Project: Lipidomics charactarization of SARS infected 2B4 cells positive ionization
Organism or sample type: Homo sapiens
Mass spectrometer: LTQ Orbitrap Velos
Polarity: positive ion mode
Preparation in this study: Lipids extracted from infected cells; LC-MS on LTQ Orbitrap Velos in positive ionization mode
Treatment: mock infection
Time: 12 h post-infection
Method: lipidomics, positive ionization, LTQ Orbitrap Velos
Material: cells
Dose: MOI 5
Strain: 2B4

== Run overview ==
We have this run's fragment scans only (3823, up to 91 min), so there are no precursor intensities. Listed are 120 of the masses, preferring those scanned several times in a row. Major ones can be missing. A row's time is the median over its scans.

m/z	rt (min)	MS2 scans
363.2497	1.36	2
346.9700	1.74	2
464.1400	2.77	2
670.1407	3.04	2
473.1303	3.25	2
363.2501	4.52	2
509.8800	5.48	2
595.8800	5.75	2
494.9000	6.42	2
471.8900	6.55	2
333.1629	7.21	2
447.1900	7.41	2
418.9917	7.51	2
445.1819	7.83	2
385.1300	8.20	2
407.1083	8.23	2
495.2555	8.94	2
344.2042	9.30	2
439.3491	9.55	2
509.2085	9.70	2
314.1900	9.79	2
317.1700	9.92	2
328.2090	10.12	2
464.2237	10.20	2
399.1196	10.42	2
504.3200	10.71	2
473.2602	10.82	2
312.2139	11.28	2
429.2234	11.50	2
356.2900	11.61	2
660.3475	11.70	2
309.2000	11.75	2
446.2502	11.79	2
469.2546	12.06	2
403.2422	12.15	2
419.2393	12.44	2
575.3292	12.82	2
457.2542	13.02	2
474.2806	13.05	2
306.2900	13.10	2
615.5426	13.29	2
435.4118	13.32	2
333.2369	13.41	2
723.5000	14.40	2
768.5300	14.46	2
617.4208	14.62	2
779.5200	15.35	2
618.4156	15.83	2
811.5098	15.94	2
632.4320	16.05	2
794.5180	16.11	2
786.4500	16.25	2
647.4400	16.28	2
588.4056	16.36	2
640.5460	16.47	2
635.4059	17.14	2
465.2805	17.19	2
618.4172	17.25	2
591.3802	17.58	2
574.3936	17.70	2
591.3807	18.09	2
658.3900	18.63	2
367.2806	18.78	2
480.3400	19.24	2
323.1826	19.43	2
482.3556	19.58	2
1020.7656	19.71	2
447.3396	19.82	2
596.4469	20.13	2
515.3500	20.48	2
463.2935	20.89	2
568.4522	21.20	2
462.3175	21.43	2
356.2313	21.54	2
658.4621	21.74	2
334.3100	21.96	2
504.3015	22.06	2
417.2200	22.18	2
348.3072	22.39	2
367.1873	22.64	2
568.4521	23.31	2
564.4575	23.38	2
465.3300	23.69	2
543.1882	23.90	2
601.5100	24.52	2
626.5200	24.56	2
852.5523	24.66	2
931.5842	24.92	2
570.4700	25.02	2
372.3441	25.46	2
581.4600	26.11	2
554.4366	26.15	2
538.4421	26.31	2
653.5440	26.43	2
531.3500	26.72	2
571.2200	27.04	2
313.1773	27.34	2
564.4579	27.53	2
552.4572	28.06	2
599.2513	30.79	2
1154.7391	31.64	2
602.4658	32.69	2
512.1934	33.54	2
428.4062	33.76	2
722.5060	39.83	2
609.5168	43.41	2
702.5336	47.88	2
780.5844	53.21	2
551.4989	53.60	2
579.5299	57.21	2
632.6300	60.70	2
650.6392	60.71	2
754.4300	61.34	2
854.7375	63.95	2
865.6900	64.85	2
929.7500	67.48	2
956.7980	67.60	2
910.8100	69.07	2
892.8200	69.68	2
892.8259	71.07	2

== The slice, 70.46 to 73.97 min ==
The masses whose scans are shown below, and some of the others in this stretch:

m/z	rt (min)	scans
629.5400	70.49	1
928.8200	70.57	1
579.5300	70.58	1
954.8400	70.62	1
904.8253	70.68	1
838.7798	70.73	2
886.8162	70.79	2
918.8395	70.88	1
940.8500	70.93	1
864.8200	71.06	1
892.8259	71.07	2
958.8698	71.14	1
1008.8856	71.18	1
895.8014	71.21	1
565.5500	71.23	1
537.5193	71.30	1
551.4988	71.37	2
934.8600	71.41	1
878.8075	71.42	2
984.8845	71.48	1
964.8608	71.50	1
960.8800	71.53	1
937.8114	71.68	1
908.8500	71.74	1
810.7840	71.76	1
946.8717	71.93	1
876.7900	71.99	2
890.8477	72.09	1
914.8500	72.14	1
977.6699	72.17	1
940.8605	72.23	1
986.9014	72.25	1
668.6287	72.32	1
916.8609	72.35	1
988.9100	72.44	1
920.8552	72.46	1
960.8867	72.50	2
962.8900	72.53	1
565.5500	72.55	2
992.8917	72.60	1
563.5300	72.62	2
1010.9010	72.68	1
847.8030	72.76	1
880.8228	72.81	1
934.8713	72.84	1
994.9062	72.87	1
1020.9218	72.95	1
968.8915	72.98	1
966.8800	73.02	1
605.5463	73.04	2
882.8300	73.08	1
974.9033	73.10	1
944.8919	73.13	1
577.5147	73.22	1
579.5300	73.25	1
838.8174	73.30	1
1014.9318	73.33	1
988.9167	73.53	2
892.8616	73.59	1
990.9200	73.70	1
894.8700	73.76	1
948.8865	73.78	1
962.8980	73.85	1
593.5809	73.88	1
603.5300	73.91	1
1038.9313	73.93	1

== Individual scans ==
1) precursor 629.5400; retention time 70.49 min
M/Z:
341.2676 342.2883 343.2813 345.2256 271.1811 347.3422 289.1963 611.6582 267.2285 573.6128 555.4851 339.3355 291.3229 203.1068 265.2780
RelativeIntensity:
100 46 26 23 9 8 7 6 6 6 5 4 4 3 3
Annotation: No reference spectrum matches. Formula candidates: C36H73N2O6+, score 0.20.

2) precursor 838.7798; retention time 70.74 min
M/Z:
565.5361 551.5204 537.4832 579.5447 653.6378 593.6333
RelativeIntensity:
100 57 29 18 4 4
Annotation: Ion formula C52H104NO6+; adduct and structure open. Confidence 0.92. Class: Glycerolipids.
Peak assignments: m/z 537.4832 C34H65O4+ | m/z 653.6378 C42H85O4+

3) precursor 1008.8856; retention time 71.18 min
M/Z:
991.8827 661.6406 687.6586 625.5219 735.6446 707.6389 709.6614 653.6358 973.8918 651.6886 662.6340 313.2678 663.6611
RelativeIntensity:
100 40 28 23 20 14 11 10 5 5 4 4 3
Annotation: Ion formula C65H118NO6+; adduct and structure open. Confidence 0.98.
Peak assignments: m/z 687.6586 C46H87O3+ | m/z 735.6446 C46H87O6+ | m/z 991.8827 C65H117NO5+•

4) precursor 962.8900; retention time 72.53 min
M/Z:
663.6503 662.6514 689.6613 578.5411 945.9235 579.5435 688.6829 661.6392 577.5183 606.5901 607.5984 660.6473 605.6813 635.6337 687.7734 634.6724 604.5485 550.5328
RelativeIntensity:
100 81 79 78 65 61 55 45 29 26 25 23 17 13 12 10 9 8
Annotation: Tentative composition C61H118NO6+. What was isolated is the M+2 isotope of that ion.

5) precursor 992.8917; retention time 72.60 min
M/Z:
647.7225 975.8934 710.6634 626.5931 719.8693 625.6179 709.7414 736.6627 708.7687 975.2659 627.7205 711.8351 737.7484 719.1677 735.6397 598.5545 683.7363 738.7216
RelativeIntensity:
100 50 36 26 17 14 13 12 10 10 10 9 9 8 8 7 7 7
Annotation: Tentative composition C65H118NO5+. This ion alone may not settle the call. Confidence 0.66.
Peak assignments: m/z 626.5931 C43H78O2+• | m/z 683.7363 C49H95+ | m/z 709.7414 C50H95N+• | m/z 710.6634 C44H88NO5+ | m/z 737.7484 C52H97O+ | m/z 975.8934 C65H117NO4+•

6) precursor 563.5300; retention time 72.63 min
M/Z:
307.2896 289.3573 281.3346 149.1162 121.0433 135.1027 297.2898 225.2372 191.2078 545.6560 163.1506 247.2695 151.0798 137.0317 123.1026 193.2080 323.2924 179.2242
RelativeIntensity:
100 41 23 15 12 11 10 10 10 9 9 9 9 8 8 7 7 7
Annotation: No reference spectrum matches. No formula scored well. By mass alone: 149.1162 C7H17O3+.

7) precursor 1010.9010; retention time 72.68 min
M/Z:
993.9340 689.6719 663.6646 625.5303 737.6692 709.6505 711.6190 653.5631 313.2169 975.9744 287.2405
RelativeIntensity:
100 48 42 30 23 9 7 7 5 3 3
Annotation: Tentative composition C65H120NO6+. This scan alone may not settle the call.

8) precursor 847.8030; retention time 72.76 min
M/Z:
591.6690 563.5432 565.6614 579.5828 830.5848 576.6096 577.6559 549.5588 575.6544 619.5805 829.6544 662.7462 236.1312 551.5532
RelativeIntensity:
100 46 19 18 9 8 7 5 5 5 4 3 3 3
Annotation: Tentative composition C55H107O5+. This scan alone may not settle the call.

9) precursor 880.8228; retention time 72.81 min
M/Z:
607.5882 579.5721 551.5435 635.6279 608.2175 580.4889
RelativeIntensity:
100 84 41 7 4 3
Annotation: Ion formula C55H110NO6+; adduct and structure open.

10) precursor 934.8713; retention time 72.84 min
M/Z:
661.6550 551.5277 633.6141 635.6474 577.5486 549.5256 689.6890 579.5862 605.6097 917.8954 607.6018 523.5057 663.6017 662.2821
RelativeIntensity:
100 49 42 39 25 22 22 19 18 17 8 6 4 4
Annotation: Tentative composition C59H116NO6+.

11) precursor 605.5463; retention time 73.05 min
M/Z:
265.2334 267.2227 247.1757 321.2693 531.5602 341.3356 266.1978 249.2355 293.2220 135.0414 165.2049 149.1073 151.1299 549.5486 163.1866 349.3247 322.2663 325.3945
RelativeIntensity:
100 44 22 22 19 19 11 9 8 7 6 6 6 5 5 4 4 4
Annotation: Ion formula C39H73O4+; adduct and structure open. This scan alone may not settle the call.

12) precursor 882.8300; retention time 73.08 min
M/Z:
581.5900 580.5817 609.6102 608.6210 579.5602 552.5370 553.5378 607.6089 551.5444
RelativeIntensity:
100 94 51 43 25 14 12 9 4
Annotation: Tentative composition C55H110NO6+. What was isolated is the M+2 isotope of that ion.

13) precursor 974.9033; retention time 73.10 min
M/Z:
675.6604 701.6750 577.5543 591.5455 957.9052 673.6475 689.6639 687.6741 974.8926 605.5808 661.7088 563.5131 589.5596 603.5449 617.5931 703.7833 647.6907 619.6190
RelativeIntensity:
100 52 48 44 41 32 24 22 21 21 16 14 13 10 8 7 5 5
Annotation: Tentative composition C62H120NO6+. Confidence 0.80.
Peak assignments: m/z 605.5808 C40H77O3+ | m/z 675.6604 C45H87O3+ | m/z 701.6750 C47H89O3+ | m/z 957.9052 C62H119NO5+• | m/z 974.8926 precursor

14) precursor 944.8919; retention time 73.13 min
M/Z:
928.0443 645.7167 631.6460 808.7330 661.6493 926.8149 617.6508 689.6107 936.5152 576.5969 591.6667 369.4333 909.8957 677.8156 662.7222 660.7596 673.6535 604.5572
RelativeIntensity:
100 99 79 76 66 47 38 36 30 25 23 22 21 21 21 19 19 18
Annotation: Tentative composition C61H118NO5+. This scan alone may not settle the call.

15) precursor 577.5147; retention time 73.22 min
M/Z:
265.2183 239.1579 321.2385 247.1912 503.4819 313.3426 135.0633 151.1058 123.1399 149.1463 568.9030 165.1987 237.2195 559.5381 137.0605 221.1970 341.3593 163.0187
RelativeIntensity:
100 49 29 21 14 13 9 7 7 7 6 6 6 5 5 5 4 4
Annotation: Ion formula C37H69O4+; adduct and structure open. This scan alone may not settle the call.

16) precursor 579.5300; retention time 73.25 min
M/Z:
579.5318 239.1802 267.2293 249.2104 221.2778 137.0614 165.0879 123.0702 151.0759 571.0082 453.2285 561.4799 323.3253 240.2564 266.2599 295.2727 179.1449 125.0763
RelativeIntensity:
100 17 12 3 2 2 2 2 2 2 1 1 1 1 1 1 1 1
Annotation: Ion formula C37H71O4+; adduct and structure open. This scan alone may not settle the call.

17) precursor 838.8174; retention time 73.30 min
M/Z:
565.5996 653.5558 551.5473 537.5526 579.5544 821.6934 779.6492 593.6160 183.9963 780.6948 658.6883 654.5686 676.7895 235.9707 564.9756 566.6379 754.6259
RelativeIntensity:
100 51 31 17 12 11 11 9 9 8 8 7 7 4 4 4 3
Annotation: Ion formula C53H108NO5+; adduct and structure open. This scan alone may not settle the call.

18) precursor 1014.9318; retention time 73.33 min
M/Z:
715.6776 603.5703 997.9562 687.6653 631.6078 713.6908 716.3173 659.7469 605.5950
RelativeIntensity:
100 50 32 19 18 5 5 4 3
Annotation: Tentative composition C65H124NO6+. This scan alone may not settle the call.

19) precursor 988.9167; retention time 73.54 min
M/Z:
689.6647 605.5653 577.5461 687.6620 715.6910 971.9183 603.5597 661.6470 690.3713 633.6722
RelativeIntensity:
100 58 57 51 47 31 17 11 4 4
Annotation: Tentative composition C63H122NO6+. This scan alone may not settle the call. Confidence 0.79.
Peak assignments: m/z 661.6470 C44H85O3+ | m/z 687.6620 C46H87O3+ | m/z 715.6910 C48H91O3+ | m/z 971.9183 C63H121NO5+•

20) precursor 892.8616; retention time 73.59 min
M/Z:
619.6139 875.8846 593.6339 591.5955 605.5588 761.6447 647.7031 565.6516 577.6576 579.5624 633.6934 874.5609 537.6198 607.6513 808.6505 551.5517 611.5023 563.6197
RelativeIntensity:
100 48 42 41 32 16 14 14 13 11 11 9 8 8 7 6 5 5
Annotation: Tentative composition C57H114NO5+.

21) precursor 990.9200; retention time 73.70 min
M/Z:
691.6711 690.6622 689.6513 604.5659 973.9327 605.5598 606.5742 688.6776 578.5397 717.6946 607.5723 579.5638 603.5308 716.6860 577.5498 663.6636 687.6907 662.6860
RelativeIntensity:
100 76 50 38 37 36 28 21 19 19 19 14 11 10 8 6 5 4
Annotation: Tentative composition C63H122NO6+. What was isolated is the M+2 isotope of that ion.

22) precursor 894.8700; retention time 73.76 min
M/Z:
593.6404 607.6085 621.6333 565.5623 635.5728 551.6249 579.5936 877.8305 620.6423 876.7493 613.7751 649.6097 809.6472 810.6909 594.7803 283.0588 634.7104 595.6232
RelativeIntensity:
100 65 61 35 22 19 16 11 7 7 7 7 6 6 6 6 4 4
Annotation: Tentative composition C57H114NO5+. What was isolated is the M+2 isotope of that ion.

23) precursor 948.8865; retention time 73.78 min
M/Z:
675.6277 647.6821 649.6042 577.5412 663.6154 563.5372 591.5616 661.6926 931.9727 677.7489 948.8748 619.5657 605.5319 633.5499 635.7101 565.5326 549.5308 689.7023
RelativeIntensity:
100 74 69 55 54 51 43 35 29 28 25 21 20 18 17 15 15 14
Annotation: Tentative composition C60H118NO6+.

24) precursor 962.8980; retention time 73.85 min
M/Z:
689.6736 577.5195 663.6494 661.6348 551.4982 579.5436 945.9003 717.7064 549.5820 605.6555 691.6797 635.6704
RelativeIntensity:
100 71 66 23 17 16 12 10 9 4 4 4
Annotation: Tentative composition C61H120NO6+. This scan alone may not settle the call. Confidence 0.74.
Peak assignments: m/z 551.4982 C35H67O4+ | m/z 689.6736 C46H89O3+ | m/z 717.7064 C48H93O3+

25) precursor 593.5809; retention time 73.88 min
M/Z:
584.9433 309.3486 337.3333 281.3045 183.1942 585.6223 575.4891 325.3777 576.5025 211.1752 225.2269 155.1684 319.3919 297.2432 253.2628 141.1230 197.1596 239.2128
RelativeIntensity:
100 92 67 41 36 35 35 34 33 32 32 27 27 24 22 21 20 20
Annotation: Tentative composition C39H77O3+. This scan alone may not settle the call. Some main peaks are unassigned, so the spectrum may be mixed.

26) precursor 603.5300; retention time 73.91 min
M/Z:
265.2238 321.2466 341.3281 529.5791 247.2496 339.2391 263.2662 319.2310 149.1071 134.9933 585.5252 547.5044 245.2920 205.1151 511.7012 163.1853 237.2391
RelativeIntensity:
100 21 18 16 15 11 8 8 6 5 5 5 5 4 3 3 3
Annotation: Ion formula C39H71O4+; adduct and structure open. This scan alone may not settle the call. Some main peaks are unassigned, so the spectrum may be mixed.

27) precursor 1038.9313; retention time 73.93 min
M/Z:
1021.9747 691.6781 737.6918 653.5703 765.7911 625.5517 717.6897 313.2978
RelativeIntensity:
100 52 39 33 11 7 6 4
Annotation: Ion formula C67H124NO6+; adduct and structure open. This scan alone may not settle the call.

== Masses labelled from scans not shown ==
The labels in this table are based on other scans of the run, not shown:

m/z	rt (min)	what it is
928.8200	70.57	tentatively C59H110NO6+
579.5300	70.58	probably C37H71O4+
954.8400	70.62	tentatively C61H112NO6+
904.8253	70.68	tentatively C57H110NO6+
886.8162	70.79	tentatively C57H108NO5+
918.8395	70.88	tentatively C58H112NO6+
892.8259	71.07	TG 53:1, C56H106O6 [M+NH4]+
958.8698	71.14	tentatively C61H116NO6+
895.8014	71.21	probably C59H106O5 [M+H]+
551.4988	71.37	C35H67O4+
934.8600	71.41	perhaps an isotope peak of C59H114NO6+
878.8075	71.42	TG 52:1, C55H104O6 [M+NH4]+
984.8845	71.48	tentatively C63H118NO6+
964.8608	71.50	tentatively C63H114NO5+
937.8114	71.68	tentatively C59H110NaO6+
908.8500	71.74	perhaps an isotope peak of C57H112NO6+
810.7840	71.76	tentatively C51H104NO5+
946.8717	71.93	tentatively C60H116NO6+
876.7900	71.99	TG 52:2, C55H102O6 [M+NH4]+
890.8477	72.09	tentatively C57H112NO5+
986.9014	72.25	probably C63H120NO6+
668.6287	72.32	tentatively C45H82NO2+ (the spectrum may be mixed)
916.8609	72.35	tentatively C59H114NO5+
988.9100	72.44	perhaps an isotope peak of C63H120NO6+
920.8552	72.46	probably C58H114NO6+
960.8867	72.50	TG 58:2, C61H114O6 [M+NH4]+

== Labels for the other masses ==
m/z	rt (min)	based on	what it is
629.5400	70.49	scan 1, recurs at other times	no label (perhaps background, or a peak's tail)
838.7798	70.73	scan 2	C52H104NO6+
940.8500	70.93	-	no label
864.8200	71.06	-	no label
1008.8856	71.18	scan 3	C65H118NO6+
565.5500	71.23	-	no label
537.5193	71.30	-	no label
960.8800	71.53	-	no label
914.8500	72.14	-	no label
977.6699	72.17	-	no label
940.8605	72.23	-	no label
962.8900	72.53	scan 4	perhaps an isotope peak of C61H118NO6+
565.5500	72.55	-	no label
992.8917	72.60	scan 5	tentatively C65H118NO5+
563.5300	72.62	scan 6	no label
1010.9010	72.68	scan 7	tentatively C65H120NO6+
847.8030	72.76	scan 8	tentatively C55H107O5+
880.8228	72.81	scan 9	probably C55H110NO6+
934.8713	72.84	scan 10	tentatively C59H116NO6+
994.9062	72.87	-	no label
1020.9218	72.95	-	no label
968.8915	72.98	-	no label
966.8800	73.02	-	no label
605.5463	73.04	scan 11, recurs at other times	probably C39H73O4+ (perhaps background, or a peak's tail)
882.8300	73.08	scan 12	perhaps an isotope peak of C55H110NO6+
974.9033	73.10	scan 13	tentatively C62H120NO6+
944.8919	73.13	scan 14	tentatively C61H118NO5+
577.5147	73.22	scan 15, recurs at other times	probably C37H69O4+ (perhaps background, or a peak's tail)
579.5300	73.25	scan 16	probably C37H71O4+
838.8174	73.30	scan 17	probably C53H108NO5+
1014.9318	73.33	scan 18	tentatively C65H124NO6+
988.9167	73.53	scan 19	tentatively C63H122NO6+
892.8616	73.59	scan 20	tentatively C57H114NO5+
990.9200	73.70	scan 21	perhaps an isotope peak of C63H122NO6+
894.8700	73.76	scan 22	perhaps an isotope peak of C57H114NO5+
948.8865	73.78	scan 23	tentatively C60H118NO6+
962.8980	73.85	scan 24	tentatively C61H120NO6+
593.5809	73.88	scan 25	tentatively C39H77O3+ (the spectrum may be mixed)
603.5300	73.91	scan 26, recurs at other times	probably C39H71O4+ (the spectrum may be mixed) (perhaps background, or a peak's tail)
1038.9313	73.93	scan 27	probably C67H124NO6+